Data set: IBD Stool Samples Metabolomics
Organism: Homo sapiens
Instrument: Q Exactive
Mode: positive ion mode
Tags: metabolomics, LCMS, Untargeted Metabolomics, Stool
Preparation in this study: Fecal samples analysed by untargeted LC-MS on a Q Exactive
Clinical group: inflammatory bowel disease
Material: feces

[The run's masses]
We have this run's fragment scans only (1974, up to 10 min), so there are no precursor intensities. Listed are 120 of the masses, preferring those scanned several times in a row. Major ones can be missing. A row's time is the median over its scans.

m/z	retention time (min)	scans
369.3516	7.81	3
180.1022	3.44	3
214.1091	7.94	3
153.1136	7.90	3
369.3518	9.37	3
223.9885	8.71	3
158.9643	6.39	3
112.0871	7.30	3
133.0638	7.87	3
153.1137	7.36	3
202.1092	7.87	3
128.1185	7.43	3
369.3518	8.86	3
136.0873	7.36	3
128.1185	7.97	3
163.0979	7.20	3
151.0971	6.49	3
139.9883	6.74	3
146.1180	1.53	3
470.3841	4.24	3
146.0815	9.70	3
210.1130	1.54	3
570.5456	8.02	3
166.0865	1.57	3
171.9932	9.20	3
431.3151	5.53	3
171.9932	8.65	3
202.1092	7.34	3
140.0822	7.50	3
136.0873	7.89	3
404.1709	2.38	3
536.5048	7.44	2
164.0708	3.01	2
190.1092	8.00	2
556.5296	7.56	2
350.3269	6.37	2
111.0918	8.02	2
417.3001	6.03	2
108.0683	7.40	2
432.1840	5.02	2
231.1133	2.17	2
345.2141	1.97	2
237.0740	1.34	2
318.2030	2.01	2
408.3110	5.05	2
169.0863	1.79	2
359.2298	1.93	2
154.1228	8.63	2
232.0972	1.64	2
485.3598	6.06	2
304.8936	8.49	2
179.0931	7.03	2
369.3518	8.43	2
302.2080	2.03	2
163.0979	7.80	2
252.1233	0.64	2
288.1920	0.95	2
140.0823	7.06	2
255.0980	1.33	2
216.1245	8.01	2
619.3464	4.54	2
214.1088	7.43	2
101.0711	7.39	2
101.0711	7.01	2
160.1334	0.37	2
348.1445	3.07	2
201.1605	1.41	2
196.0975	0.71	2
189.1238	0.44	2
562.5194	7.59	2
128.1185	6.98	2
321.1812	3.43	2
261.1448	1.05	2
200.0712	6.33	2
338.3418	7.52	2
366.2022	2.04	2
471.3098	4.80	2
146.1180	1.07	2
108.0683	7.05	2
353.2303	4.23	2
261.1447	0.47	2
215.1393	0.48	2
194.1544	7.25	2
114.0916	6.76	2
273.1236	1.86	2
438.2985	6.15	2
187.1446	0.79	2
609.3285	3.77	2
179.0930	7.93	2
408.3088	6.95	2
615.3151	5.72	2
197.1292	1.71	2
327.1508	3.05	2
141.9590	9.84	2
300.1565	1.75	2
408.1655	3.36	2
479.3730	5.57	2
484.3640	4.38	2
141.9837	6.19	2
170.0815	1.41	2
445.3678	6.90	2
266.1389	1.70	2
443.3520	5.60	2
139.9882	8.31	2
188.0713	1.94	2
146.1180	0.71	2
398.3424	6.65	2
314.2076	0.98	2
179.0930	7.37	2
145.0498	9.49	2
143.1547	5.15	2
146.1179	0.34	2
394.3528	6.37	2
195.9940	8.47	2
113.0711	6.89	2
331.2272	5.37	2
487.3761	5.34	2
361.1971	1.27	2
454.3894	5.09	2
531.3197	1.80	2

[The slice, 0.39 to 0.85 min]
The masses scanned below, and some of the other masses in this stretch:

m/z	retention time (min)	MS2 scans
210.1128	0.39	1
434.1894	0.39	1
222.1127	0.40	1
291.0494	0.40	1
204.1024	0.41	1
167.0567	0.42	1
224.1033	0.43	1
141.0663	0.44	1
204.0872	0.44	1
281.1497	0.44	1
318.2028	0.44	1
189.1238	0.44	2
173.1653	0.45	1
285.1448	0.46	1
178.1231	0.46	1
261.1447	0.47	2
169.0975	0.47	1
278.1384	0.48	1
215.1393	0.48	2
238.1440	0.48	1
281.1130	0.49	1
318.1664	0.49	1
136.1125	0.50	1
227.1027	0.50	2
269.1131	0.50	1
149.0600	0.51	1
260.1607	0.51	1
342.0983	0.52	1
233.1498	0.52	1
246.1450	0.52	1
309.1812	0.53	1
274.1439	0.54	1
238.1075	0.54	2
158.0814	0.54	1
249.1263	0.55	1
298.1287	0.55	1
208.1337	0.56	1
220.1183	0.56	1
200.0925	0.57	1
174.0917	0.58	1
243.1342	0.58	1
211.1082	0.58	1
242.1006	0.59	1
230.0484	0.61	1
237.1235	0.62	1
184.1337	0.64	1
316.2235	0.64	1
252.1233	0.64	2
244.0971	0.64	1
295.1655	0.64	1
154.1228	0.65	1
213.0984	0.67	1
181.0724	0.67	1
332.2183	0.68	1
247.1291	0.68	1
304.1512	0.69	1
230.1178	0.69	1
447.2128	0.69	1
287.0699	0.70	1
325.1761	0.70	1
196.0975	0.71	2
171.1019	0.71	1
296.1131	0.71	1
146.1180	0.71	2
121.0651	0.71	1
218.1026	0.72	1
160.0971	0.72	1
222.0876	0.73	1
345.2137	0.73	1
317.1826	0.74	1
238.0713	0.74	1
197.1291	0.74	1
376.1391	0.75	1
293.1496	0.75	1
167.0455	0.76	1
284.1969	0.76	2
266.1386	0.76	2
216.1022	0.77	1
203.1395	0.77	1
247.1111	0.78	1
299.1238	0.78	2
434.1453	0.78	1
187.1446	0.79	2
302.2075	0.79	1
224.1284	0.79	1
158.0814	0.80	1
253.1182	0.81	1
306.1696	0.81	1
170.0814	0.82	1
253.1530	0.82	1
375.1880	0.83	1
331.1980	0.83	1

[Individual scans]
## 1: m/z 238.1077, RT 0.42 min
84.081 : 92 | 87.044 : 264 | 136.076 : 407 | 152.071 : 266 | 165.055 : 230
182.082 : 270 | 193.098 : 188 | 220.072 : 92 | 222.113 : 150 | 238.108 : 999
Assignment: [M+H]+ of C12H15NO4; best candidate, uncertain: 3-(4-hydroxyphenyl)-2-(propanoylamino)propanoic acid, CCC(=O)NC(Cc1ccc(O)cc1)C(=O)O. (p = 0.52).
Peak assignments:
  238.108 C12H16NO4+ (precursor)
  182.082 C9H12NO3+
  165.055 C9H9O3+
  152.071 C8H10NO2+
  136.076 C8H10NO+
  87.044 C4H7O2+
  84.081 C5H10N+
Ranked candidates for C12H15NO4 [M+H]+:
  3-(4-hydroxyphenyl)-2-(propanoylamino)propanoic acid, CCC(=O)NC(Cc1ccc(O)cc1)C(=O)O, p=0.52
  none of these, p=0.48

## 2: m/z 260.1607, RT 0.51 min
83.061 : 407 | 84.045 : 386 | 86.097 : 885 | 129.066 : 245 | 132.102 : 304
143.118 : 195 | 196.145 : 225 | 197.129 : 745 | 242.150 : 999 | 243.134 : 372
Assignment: Likely formula C11H21N3O4 ([M+H]+, ion C11H22N3O4+). (p = 0.99).
Peak assignments:
  243.134 C11H19N2O4+
  242.150 C11H20N3O3+
  197.129 C10H17N2O2+
  196.145 C10H18N3O+
  143.118 C7H15N2O+
  132.102 C6H14NO2+
  129.066 C5H9N2O2+
  86.097 C5H12N+
  84.045 C4H6NO+
  83.061 C4H7N2+
Ranked candidates for C11H21N3O4 [M+H]+:
  Gln-Ile, CCC(C)C(NC(=O)C(N)CCC(N)=O)C(=O)O, p=0.10
  Gln-Leu, CC(C)CC(NC(=O)C(N)CCC(N)=O)C(=O)O, p=0.06
  none of these, p=0.84

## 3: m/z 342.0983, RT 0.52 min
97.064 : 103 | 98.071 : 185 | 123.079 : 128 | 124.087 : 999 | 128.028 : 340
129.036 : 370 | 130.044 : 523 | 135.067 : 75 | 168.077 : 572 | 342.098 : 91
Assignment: Low-mass fragments fit 168.077 C7H10N3O2+, 135.067 C6H7N4+, 124.087 C6H10N3+, 98.071 C4H8N3+.

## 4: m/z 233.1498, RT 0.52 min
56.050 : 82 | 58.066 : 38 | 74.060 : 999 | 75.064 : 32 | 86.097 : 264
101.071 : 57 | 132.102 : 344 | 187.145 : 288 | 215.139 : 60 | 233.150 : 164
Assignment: Likely formula C10H20N2O4 ([M+H]+, ion C10H21N2O4+). (p = 0.99). Likely class: Carboxylic acids and derivatives.
Peak assignments:
  233.150 C10H21N2O4+ (precursor)
  215.139 C10H19N2O3+
  187.145 C9H19N2O2+
  132.102 C6H14NO2+
  101.071 C4H9N2O+
  86.097 C5H12N+
  74.060 C3H8NO+
  56.050 C3H6N+

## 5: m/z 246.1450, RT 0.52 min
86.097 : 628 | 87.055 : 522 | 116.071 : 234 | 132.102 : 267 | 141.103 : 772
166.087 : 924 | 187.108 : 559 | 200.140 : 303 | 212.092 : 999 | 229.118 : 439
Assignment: Likely formula C10H19N3O4 ([M+H]+, ion C10H20N3O4+). (p = 0.97).
Peak assignments:
  229.118 C10H17N2O4+
  200.140 C9H18N3O2+
  187.108 C8H15N2O3+
  166.087 C9H12NO2+
  141.103 C7H13N2O+
  132.102 C6H14NO2+
  116.071 C5H10NO2+
  87.055 C3H7N2O+
  86.097 C5H12N+
Ranked candidates for C10H19N3O4 [M+H]+:
  Asparaginyl-Isoleucine, CCC(C)C(NC(=O)C(N)CC(N)=O)C(=O)O, p=0.18
  Asn-Leu, CC(C)CC(NC(=O)C(N)CC(N)=O)C(=O)O, p=0.04
  none of these, p=0.78

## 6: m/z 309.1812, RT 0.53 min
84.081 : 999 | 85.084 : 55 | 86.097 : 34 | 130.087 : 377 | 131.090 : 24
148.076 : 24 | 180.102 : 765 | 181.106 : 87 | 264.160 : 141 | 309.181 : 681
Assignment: Ion formula probably C16H25N2O4+. (p = 0.68).
Peak assignments:
  309.181 C16H25N2O4+ (precursor)
  264.160 C15H22NO3+
  180.102 C10H14NO2+
  130.087 C6H12NO2+
  84.081 C5H10N+

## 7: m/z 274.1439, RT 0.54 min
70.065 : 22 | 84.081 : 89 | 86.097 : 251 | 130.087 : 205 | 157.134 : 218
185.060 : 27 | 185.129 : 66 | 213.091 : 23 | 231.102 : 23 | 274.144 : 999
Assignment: Ion formula probably C16H20NO3+. This ion alone may not settle the call. (p = 0.84).
Peak assignments:
  274.144 C16H20NO3+ (precursor)
  231.102 C14H15O3+
  213.091 C14H13O2+
  185.060 C12H9O2+
  130.087 C6H12NO2+
  86.097 C5H12N+
  84.081 C5H10N+
  70.065 C4H8N+

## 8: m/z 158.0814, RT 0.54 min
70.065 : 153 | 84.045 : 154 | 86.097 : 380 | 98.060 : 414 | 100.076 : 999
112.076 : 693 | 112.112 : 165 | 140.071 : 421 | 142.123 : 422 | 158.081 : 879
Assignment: Likely formula C7H11NO3 ([M+H]+, ion C7H12NO3+). (p = 0.87).
Peak assignments:
  158.081 C7H12NO3+ (precursor)
  140.071 C7H10NO2+
  112.076 C6H10NO+
  100.076 C5H10NO+
  98.060 C5H8NO+
  86.097 C5H12N+
  84.045 C4H6NO+
  70.065 C4H8N+
Ranked candidates for C7H11NO3 [M+H]+:
  N-acetylproline, CC(=O)N1CCCC1C(=O)O, p=0.19
  none of these, p=0.81

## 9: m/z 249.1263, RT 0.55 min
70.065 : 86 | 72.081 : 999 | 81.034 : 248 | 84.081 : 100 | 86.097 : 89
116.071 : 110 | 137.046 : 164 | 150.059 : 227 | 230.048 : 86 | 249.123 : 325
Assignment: Tentatively met-val, CSCCC(N)C(=O)NC(C(=O)O)C(C)C or a related isomer (C10H20N2O3S, [M+H]+). A better scan would help confirm this. (p = 0.50).
Peak assignments:
  150.059 C5H12NO2S+
  116.071 C5H10NO2+
  86.097 C5H12N+
  84.081 C5H10N+
  81.034 C5H5O+
  72.081 C4H10N+
  70.065 C4H8N+

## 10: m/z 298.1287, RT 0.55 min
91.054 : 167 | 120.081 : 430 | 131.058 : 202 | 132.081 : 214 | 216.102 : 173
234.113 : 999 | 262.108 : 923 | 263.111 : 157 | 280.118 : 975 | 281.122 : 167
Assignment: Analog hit: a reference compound | O=CC(NC(Cc1ccccc1)C(=O)O)C(O)C(O)C(O)CO | [M+H]+ | delta -30.0106 | -CH2O. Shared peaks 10, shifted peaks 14. Likely C14H19NO6, observed as [M+H]+. The scaffold is a hypothesis.
Peak assignments:
  280.118 C14H18NO5+
  262.108 C14H16NO4+
  234.113 C13H16NO3+
  216.102 C13H14NO2+
  132.081 C9H10N+
  120.081 C8H10N+
  91.054 C7H7+

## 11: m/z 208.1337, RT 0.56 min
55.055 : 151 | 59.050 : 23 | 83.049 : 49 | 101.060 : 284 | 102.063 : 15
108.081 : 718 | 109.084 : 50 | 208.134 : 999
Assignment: Composition C12H18NO2+; not identified further. (p = 1.00).
Peak assignments:
  208.134 C12H18NO2+ (precursor)
  108.081 C7H10N+
  101.060 C5H9O2+
  83.049 C5H7O+
  55.055 C4H7+

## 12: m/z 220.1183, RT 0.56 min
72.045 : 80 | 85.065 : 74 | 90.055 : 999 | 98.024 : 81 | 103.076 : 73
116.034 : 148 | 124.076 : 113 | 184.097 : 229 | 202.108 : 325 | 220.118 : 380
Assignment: [M+H]+ of pantothenic acid (C9H17NO5); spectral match. CC(C)(CO)C(O)C(=O)NCCC(=O)O.
Peak assignments:
  220.118 C9H18NO5+ (precursor)
  202.108 C9H16NO4+
  184.097 C9H14NO3+
  124.076 C7H10NO+
  116.034 C4H6NO3+ from *C(=O)NCCC(=O)O
  103.076 C5H11O2+ from *C(O)C(C)(C)CO
  98.024 C4H4NO2+
  90.055 C3H8NO2+
  85.065 C5H9O+
  72.045 C3H6NO+

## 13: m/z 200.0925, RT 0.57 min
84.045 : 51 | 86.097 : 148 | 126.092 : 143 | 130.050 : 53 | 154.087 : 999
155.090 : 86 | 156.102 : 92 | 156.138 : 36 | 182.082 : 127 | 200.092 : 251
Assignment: Ion formula probably C9H14NO4+. (p = 0.89).
Peak assignments:
  200.092 C9H14NO4+ (precursor)
  182.082 C9H12NO3+
  156.102 C8H14NO2+
  154.087 C8H12NO2+
  130.050 C5H8NO3+
  126.092 C7H12NO+
  86.097 C5H12N+
  84.045 C4H6NO+

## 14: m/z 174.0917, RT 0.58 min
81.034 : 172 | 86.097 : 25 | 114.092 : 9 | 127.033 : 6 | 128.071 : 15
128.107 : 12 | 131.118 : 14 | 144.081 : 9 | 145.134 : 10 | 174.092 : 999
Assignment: Ion formula probably C11H12NO+. (p = 0.81).
Peak assignments:
  174.092 C11H12NO+ (precursor)
  144.081 C10H10N+
  81.034 C5H5O+

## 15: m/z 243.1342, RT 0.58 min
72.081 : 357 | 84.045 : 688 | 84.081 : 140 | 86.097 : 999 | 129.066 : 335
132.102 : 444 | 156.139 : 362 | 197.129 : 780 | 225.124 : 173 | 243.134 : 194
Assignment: Comes out with scan 2, and together they fit one molecule, C11H21N3O4, as [M+H]+ there and [M+H-NH3]+ here. The ion is then C11H19N2O4+.
Peak assignments:
  243.134 C11H19N2O4+ (precursor)
  225.124 C11H17N2O3+
  197.129 C10H17N2O2+
  156.139 C9H18NO+
  132.102 C6H14NO2+
  129.066 C5H9N2O2+
  86.097 C5H12N+
  84.081 C5H10N+
  84.045 C4H6NO+
  72.081 C4H10N+

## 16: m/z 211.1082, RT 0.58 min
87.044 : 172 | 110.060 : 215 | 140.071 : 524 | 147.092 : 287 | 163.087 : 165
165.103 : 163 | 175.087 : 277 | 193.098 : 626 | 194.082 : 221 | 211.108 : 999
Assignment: Likely formula C10H14N2O3 ([M+H]+, ion C10H15N2O3+). (p = 0.81).
Peak assignments:
  211.108 C10H15N2O3+ (precursor)
  194.082 C10H12NO3+
  193.098 C10H13N2O2+
  175.087 C10H11N2O+
  165.103 C9H13N2O+
  163.087 C9H11N2O+
  147.092 C9H11N2+
  140.071 C7H10NO2+
  110.060 C6H8NO+
  87.044 C4H7O2+

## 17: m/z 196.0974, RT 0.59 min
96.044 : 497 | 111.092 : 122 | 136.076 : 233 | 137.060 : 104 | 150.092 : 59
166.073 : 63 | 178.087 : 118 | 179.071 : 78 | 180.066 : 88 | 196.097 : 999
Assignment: Ion formula probably C10H14NO3+. (p = 0.78).
Peak assignments:
  196.097 C10H14NO3+ (precursor)
  180.066 C9H10NO3+
  179.071 C10H11O3+
  178.087 C10H12NO2+
  150.092 C9H12NO+
  137.060 C8H9O2+
  136.076 C8H10NO+
  96.044 C5H6NO+
Ranked candidates for C10H13NO3 [M+H]+:
  Tyrosine methyl ester, COC(=O)C(N)Cc1ccc(O)cc1, p=0.26
  none of these, p=0.74

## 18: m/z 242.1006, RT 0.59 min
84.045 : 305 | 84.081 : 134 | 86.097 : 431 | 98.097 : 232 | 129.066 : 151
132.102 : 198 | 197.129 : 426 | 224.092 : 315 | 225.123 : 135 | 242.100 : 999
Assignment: Comes out with scan 12, and together they fit one molecule, C9H17NO5, as [M+H]+ there and [M+Na]+ here. [M+Na]+ of C9H17NO5; best candidate, uncertain: pantothenic acid, CC(C)(CO)C(O)C(=O)NCCC(=O)O. (p = 0.57).
Peak assignments:
  242.100 C9H17NNaO5+ (precursor)
  132.102 C6H14NO2+
  98.097 C6H12N+
  86.097 C5H12N+
  84.081 C5H10N+
  84.045 C4H6NO+
Ranked candidates for C9H17NO5 [M+Na]+:
  pantothenic acid, CC(C)(CO)C(O)C(=O)NCCC(=O)O, p=0.57
  none of these, p=0.43

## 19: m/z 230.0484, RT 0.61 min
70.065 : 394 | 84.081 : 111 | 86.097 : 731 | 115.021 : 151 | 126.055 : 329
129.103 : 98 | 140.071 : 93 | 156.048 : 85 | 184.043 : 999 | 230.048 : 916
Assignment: Likely formula C9H11NO4S ([M+H]+, ion C9H12NO4S+). (p = 0.79).
Peak assignments:
  230.048 C9H12NO4S+ (precursor)
  184.043 C8H10NO2S+
  156.048 C7H10NOS+
  140.071 C7H10NO2+
  126.055 C6H8NO2+
  115.021 C5H7OS+
  84.081 C5H10N+
  70.065 C4H8N+
Ranked candidates for C9H11NO4S [M+H]+:
  CC1=C(C)C(=O)N(C(CS)C(=O)O)C1=O (in silico), p=0.07
  CC1=C(O)C(=O)C2(C)SCC(C(=O)O)N12, p=0.05
  none of these, p=0.88

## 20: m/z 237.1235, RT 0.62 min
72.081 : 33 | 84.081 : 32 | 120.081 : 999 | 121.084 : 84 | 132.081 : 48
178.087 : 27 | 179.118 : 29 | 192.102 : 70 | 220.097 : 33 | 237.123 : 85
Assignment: Likely formula C12H16N2O3 ([M+H]+, ion C12H17N2O3+). (p = 0.85).
Peak assignments:
  237.123 C12H17N2O3+ (precursor)
  192.102 C11H14NO2+
  132.081 C9H10N+
  120.081 C8H10N+

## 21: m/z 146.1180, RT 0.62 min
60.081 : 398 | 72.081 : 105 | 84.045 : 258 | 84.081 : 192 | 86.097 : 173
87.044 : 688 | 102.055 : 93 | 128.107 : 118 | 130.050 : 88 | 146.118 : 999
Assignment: Composition C7H16NO2+; not identified further. (p = 1.00).
Peak assignments:
  146.118 C7H16NO2+ (precursor)
  128.107 C7H14NO+
  102.055 C4H8NO2+
  87.044 C4H7O2+
  86.097 C5H12N+
  84.081 C5H10N+
  84.045 C4H6NO+
  72.081 C4H10N+
  60.081 C3H10N+

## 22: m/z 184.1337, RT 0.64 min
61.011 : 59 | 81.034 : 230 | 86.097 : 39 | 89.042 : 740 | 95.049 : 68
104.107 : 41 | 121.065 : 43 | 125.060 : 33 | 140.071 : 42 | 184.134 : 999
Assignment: Ion formula probably C10H18NO2+. Possibly formed in the source.

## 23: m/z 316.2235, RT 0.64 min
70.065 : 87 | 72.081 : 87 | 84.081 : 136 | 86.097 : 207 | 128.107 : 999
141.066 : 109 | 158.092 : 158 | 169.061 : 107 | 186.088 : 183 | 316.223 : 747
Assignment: Likely formula C15H29N3O4 ([M+H]+, ion C15H30N3O4+). (p = 0.89).
Peak assignments:
  316.223 C15H30N3O4+ (precursor)
  186.088 C7H12N3O3+
  169.061 C7H9N2O3+
  158.092 C6H12N3O2+
  141.066 C6H9N2O2+
  128.107 C7H14NO+
  86.097 C5H12N+
  84.081 C5H10N+
  72.081 C4H10N+
  70.065 C4H8N+
Ranked candidates for C15H29N3O4 [M+H]+:
  CCCC(=O)NCCCNCCCCNC(=O)CCC(=O)O (in silico), p=0.10
  CC(C)C(=O)NCCCNCCCCNC(=O)CCC(=O)O (in silico), p=0.05
  none of these, p=0.85

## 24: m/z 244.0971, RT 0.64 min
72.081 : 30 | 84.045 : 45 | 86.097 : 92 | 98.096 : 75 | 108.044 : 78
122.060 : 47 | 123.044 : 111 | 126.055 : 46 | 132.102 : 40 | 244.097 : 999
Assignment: Ion formula probably C14H14NO3+.

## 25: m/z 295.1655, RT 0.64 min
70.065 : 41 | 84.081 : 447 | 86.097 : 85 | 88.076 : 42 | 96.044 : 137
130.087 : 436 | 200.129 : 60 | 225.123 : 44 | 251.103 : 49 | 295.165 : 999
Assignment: Composition C15H23N2O4+; not identified further. (p = 0.92). Likely class: Carboxylic acids and derivatives.
Peak assignments:
  295.165 C15H23N2O4+ (precursor)
  251.103 C12H15N2O4+
  225.123 C11H17N2O3+
  200.129 C10H18NO3+
  130.087 C6H12NO2+
  96.044 C5H6NO+
  88.076 C4H10NO+
  86.097 C5H12N+
  84.081 C5H10N+
  70.065 C4H8N+

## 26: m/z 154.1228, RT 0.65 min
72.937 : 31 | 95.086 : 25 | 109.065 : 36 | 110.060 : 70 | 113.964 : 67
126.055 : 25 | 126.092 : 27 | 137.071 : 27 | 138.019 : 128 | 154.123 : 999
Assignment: Ion formula probably C9H16NO+.

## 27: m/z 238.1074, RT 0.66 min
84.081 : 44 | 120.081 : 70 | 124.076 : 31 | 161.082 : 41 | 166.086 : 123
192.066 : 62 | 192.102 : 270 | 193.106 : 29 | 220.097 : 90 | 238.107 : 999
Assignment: Likely formula C12H15NO4 ([M+H]+, ion C12H16NO4+). (p = 0.96).
Peak assignments:
  238.107 C12H16NO4+ (precursor)
  220.097 C12H14NO3+
  192.102 C11H14NO2+
  192.066 C10H10NO3+
  166.086 C9H12NO2+
  161.082 C7H13O4+
  124.076 C7H10NO+
  120.081 C8H10N+
  84.081 C5H10N+

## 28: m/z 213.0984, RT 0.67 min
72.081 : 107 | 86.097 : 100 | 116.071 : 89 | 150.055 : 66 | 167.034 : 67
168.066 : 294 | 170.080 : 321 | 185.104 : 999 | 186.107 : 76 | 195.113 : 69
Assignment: [M+H]+ of C8H12N4O3; best candidate, uncertain: CN(C=O)c1c(N)n(C)c(=O)n(C)c1=O. (p = 0.53).
Peak assignments:
  185.104 C7H13N4O2+
  170.080 C6H10N4O2+•
  116.071 C5H10NO2+
  86.097 C5H12N+
  72.081 C4H10N+
Ranked candidates for C8H12N4O3 [M+H]+:
  CN(C=O)c1c(N)n(C)c(=O)n(C)c1=O, p=0.53
  none of these, p=0.47

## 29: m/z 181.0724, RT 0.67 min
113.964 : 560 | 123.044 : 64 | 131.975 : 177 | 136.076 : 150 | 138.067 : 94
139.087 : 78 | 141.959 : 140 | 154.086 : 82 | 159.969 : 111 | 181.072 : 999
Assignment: Composition C7H9N4O2+; not identified further. Much of the strong signal is not assigned to this ion.

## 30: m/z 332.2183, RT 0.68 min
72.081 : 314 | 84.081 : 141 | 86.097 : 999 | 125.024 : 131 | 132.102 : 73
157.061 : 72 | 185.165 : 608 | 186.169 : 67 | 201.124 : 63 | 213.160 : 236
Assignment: Likely formula C15H29N3O5 ([M+H]+, ion C15H30N3O5+). (p = 0.96).
Peak assignments:
  213.160 C11H21N2O2+
  201.124 C9H17N2O3+
  185.165 C10H21N2O+
  157.061 C6H9N2O3+
  132.102 C6H14NO2+
  125.024 C6H5O3+
  86.097 C5H12N+
  84.081 C5H10N+
  72.081 C4H10N+
Ranked candidates for C15H29N3O5 [M+H]+:
  Leu-Val-Thr, CC(C)CC(N)C(=O)NC(C(=O)NC(C(=O)O)C(C)O)C(C)C, p=0.09
  Ile-Val-Thr, CCC(C)C(N)C(=O)NC(C(=O)NC(C(=O)O)C(C)O)C(C)C, p=0.03
  none of these, p=0.88

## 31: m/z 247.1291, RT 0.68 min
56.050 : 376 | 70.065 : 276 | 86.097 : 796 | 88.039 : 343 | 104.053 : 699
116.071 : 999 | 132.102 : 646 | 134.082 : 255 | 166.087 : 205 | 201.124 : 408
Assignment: Tentatively Asp-Ile, CCC(C)C(NC(=O)C(N)CC(=O)O)C(=O)O or a related isomer (C10H18N2O5, [M+H]+). (p = 0.62).
Peak assignments:
  201.124 C9H17N2O3+
  166.087 C9H12NO2+
  134.082 C5H12NO3+
  132.102 C6H14NO2+
  116.071 C5H10NO2+
  88.039 C3H6NO2+
  86.097 C5H12N+
  70.065 C4H8N+
  56.050 C3H6N+

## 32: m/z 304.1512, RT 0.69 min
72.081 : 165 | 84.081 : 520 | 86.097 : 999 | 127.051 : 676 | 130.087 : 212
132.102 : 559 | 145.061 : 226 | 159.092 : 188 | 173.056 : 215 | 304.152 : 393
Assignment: Likely formula C12H21N3O6 ([M+H]+, ion C12H22N3O6+). (p = 0.96).
Peak assignments:
  304.152 C12H22N3O6+ (precursor)
  173.056 C6H9N2O4+
  159.092 C10H11N2+
  145.061 C5H9N2O3+
  132.102 C6H14NO2+
  130.087 C6H12NO2+
  127.051 C5H7N2O2+
  86.097 C5H12N+
  84.081 C5H10N+
  72.081 C4H10N+
Ranked candidates for C12H21N3O6 [M+H]+:
  Gly-Asp-Ile, CCC(C)C(NC(=O)C(CC(=O)O)NC(=O)CN)C(=O)O, p=0.14
  Gly-Asp-Leu, CC(C)CC(NC(=O)C(CC(=O)O)NC(=O)CN)C(=O)O, p=0.07
  Asp-Gly-Leu, CC(C)CC(NC(=O)CNC(=O)C(N)CC(=O)O)C(=O)O, p=0.04
  none of these, p=0.75

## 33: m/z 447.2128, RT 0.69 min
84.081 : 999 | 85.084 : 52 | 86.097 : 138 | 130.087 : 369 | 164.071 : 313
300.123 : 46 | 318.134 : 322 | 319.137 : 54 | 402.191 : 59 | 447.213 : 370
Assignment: Ranked ion formulas (unconfirmed): C23H31N2O7+ 0.66. If C23H31N2O7+: assigned ions: 402.191 C22H28NO6+, 318.134 C17H20NO5+, 300.123 C17H18NO4+, 164.071 C9H10NO2+, 130.087 C6H12NO2+, 86.097 C5H12N+, 84.081 C5H10N+.

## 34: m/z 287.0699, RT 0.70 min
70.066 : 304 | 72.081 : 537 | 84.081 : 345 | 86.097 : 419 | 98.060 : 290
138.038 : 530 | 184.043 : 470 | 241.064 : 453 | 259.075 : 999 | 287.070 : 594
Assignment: Likely formula C11H14N2O5S ([M+H]+, ion C11H15N2O5S+). (p = 0.73).
Peak assignments:
  287.070 C11H15N2O5S+ (precursor)
  259.075 C10H15N2O4S+
  241.064 C10H13N2O3S+
  184.043 C8H10NO2S+
  138.038 C7H8NS+
  98.060 C5H8NO+
  86.097 C5H12N+
  84.081 C5H10N+
  72.081 C4H10N+
  70.066 C4H8N+

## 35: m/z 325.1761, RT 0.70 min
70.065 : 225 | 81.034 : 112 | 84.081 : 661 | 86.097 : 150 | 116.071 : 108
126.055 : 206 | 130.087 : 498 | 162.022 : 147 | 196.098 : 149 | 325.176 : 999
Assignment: Ion formula probably C16H25N2O5+. (p = 0.86).
Peak assignments:
  325.176 C16H25N2O5+ (precursor)
  196.098 C10H14NO3+
  130.087 C6H12NO2+
  126.055 C6H8NO2+
  116.071 C5H10NO2+
  86.097 C5H12N+
  84.081 C5H10N+
  81.034 C5H5O+
  70.065 C4H8N+

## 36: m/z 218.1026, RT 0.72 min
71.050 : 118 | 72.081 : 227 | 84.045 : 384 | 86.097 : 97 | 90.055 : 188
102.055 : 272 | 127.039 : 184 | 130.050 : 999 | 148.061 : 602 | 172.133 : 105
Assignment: Likely formula C9H15NO5 ([M+H]+, ion C9H16NO5+). (p = 0.90).
Peak assignments:
  148.061 C5H10NO4+
  130.050 C5H8NO3+
  127.039 C6H7O3+
  102.055 C4H8NO2+
  90.055 C3H8NO2+
  86.097 C5H12N+
  84.045 C4H6NO+
  72.081 C4H10N+
  71.050 C4H7O+
Ranked candidates for C9H15NO5 [M+H]+:
  2-(butanoylamino)pentanedioic acid, CCCC(=O)NC(CCC(=O)O)C(=O)O, p=0.40
  none of these, p=0.60

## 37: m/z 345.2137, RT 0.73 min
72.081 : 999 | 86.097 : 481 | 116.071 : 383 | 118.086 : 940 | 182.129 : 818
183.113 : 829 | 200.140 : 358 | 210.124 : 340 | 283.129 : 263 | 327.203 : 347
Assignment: Likely formula C15H28N4O5 ([M+H]+, ion C15H29N4O5+). (p = 0.99).
Peak assignments:
  327.203 C15H27N4O4+
  210.124 C10H16N3O2+
  200.140 C9H18N3O2+
  183.113 C9H15N2O2+
  182.129 C9H16N3O+
  118.086 C5H12NO2+
  116.071 C5H10NO2+
  86.097 C5H12N+
  72.081 C4H10N+
Ranked candidates for C15H28N4O5 [M+H]+:
  Gln-Val-Val, CC(C)C(NC(=O)C(NC(=O)C(N)CCC(N)=O)C(C)C)C(=O)O, p=0.24
  none of these, p=0.76

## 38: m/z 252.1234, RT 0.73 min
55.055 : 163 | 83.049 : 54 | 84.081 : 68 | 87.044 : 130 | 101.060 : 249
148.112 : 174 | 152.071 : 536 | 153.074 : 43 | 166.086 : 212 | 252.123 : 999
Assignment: Composition C13H18NO4+; not identified further. (p = 1.00).
Peak assignments:
  252.123 C13H18NO4+ (precursor)
  166.086 C9H12NO2+
  152.071 C8H10NO2+
  148.112 C10H14N+
  101.060 C5H9O2+
  87.044 C4H7O2+
  84.081 C5H10N+
  83.049 C5H7O+
  55.055 C4H7+

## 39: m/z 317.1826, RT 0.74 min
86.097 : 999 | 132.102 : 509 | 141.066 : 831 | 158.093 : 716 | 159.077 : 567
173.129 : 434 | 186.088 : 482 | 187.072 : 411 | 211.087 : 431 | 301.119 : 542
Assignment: Likely formula C13H24N4O5 ([M+H]+, ion C13H25N4O5+). (p = 0.98). Likely class: Polypeptides.
Peak assignments:
  187.072 C7H11N2O4+
  186.088 C7H12N3O3+
  173.129 C8H17N2O2+
  159.077 C6H11N2O3+
  158.093 C6H12N3O2+
  141.066 C6H9N2O2+
  132.102 C6H14NO2+
  86.097 C5H12N+
Ranked candidates for C13H24N4O5 [M+H]+:
  Asn-Ala-Ile, CCC(C)C(NC(=O)C(C)NC(=O)C(N)CC(N)=O)C(=O)O, p=0.11
  Asn-Ala-Leu, CC(C)CC(NC(=O)C(C)NC(=O)C(N)CC(N)=O)C(=O)O, p=0.11
  none of these, p=0.78

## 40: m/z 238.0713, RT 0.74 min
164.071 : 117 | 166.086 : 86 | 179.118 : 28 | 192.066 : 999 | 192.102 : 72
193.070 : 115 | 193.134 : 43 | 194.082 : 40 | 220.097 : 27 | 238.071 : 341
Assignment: Likely formula C11H11NO5 ([M+H]+, ion C11H12NO5+). (p = 0.89).
Peak assignments:
  238.071 C11H12NO5+ (precursor)
  192.066 C10H10NO3+
  166.086 C9H12NO2+
  164.071 C9H10NO2+

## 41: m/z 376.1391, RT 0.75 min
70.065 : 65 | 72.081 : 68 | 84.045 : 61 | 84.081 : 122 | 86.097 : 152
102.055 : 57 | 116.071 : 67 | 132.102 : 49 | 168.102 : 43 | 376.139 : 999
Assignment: Low-mass fragments fit 132.102 C6H14NO2+, 116.071 C5H10NO2+, 102.055 C4H8NO2+, 86.097 C5H12N+, 84.081 C5H10N+, 84.045 C4H6NO+, 72.081 C4H10N+, 70.065 C4H8N+. Commonly read as 86.097 (leucine or isoleucine immonium), 84.081 (lysine or pipecolate immonium), 84.045 (glutamate or glutamine fragment), though other structures fit.

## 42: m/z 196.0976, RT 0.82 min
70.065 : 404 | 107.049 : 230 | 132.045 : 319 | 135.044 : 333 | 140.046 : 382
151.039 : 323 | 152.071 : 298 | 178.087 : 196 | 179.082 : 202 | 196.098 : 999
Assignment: Ion formula probably C10H14NO3+. (p = 0.78).
Peak assignments:
  196.098 C10H14NO3+ (precursor)
  178.087 C10H12NO2+
  152.071 C8H10NO2+
  151.039 C8H7O3+
  135.044 C8H7O2+
  132.045 C8H6NO+
  107.049 C7H7O+
  70.065 C4H8N+

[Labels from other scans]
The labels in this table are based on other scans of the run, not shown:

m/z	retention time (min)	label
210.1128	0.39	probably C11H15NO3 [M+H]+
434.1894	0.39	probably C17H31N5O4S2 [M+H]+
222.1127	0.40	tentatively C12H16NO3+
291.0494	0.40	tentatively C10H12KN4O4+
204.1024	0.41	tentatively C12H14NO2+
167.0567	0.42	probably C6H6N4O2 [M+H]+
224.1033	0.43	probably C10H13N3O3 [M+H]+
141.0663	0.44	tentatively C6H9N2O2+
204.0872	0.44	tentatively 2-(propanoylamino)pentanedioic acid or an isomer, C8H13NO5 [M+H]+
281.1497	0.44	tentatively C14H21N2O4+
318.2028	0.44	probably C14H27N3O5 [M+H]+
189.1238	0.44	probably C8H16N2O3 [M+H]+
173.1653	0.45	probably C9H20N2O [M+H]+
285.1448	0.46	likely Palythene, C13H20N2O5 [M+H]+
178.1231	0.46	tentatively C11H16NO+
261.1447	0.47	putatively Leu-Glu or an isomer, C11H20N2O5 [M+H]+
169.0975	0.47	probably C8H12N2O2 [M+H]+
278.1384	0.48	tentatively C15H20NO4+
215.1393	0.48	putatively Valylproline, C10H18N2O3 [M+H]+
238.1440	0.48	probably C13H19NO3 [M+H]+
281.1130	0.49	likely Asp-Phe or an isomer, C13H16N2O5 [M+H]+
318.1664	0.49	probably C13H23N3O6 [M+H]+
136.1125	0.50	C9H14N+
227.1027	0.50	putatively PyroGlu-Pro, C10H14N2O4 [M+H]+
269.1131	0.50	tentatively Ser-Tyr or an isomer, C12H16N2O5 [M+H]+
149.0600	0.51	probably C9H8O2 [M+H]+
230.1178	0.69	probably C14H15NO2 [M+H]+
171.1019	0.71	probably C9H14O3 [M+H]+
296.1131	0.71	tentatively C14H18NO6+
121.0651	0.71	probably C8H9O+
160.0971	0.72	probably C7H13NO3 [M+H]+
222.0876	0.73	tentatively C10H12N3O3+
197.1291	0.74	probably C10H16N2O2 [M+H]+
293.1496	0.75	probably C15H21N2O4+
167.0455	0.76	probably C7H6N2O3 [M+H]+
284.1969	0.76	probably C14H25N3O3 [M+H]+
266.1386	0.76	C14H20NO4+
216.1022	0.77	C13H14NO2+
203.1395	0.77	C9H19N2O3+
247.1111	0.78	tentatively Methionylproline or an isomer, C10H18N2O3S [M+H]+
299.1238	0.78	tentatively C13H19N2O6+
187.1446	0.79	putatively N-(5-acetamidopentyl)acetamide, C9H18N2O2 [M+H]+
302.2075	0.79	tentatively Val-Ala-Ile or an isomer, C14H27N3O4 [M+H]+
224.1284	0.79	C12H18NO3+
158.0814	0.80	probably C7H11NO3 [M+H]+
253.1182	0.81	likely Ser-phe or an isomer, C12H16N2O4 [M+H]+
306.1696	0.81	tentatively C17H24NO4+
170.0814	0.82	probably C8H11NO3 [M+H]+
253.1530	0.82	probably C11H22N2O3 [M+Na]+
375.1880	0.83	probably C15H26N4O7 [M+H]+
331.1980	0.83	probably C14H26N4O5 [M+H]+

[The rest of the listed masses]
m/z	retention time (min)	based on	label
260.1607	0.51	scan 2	probably C11H21N3O4 [M+H]+
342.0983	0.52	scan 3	unknown
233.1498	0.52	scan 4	probably C10H20N2O4 [M+H]+
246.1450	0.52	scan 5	probably C10H19N3O4 [M+H]+
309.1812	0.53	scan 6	tentatively C16H25N2O4+
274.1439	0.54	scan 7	tentatively C16H20NO3+
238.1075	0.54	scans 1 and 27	tentatively 3-(4-hydroxyphenyl)-2-(propanoylamino)propanoic acid, C12H15NO4 [M+H]+
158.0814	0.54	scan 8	probably C7H11NO3 [M+H]+
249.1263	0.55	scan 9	tentatively met-val or an isomer, C10H20N2O3S [M+H]+
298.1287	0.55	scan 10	probably C14H19NO6 [M+H]+
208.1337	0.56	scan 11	C12H18NO2+
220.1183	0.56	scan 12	putatively pantothenic acid, C9H17NO5 [M+H]+
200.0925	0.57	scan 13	tentatively C9H14NO4+
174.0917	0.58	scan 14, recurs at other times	tentatively C11H12NO+ (perhaps background, or a peak's tail)
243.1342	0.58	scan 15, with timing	probably [M+H-NH3]+ of the molecule that gives 260.1607 (C11H21N3O4)
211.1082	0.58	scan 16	probably C10H14N2O3 [M+H]+
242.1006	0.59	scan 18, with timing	probably [M+Na]+ of the molecule that gives 220.1183 (putatively pantothenic acid)
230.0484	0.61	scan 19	probably C9H11NO4S [M+H]+
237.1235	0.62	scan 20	probably C12H16N2O3 [M+H]+
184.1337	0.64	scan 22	tentatively C10H18NO2+
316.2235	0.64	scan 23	probably C15H29N3O4 [M+H]+
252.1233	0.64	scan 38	C13H18NO4+
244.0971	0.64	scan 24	tentatively C14H14NO3+
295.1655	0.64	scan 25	C15H23N2O4+
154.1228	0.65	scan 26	tentatively C9H16NO+
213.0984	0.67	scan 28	tentatively CN(C=O)c1c(N)n(C)c(=O)n(C)c1=O, C8H12N4O3 [M+H]+
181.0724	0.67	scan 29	probably C7H9N4O2+ (the spectrum may be mixed)
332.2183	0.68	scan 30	probably C15H29N3O5 [M+H]+
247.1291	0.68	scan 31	tentatively Asp-Ile or an isomer, C10H18N2O5 [M+H]+
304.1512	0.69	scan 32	probably C12H21N3O6 [M+H]+
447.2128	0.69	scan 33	unknown
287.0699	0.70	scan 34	probably C11H14N2O5S [M+H]+
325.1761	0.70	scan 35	tentatively C16H25N2O5+
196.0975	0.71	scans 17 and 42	tentatively C10H14NO3+
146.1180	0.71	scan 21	C7H16NO2+
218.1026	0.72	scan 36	probably C9H15NO5 [M+H]+
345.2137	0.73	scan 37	probably C15H28N4O5 [M+H]+
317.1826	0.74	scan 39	probably C13H24N4O5 [M+H]+
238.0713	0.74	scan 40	probably C11H11NO5 [M+H]+
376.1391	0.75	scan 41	unknown
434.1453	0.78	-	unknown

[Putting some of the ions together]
- At 0.51 min, 2 masses probably come from one molecule, C11H21N3O4: 260.1607 [M+H]+ and 243.1342 [M+H-NH3]+.
- At 0.56 min, 2 masses probably come from one molecule, putatively pantothenic acid (C9H17NO5): 220.1183 [M+H]+ and 242.1006 [M+Na]+.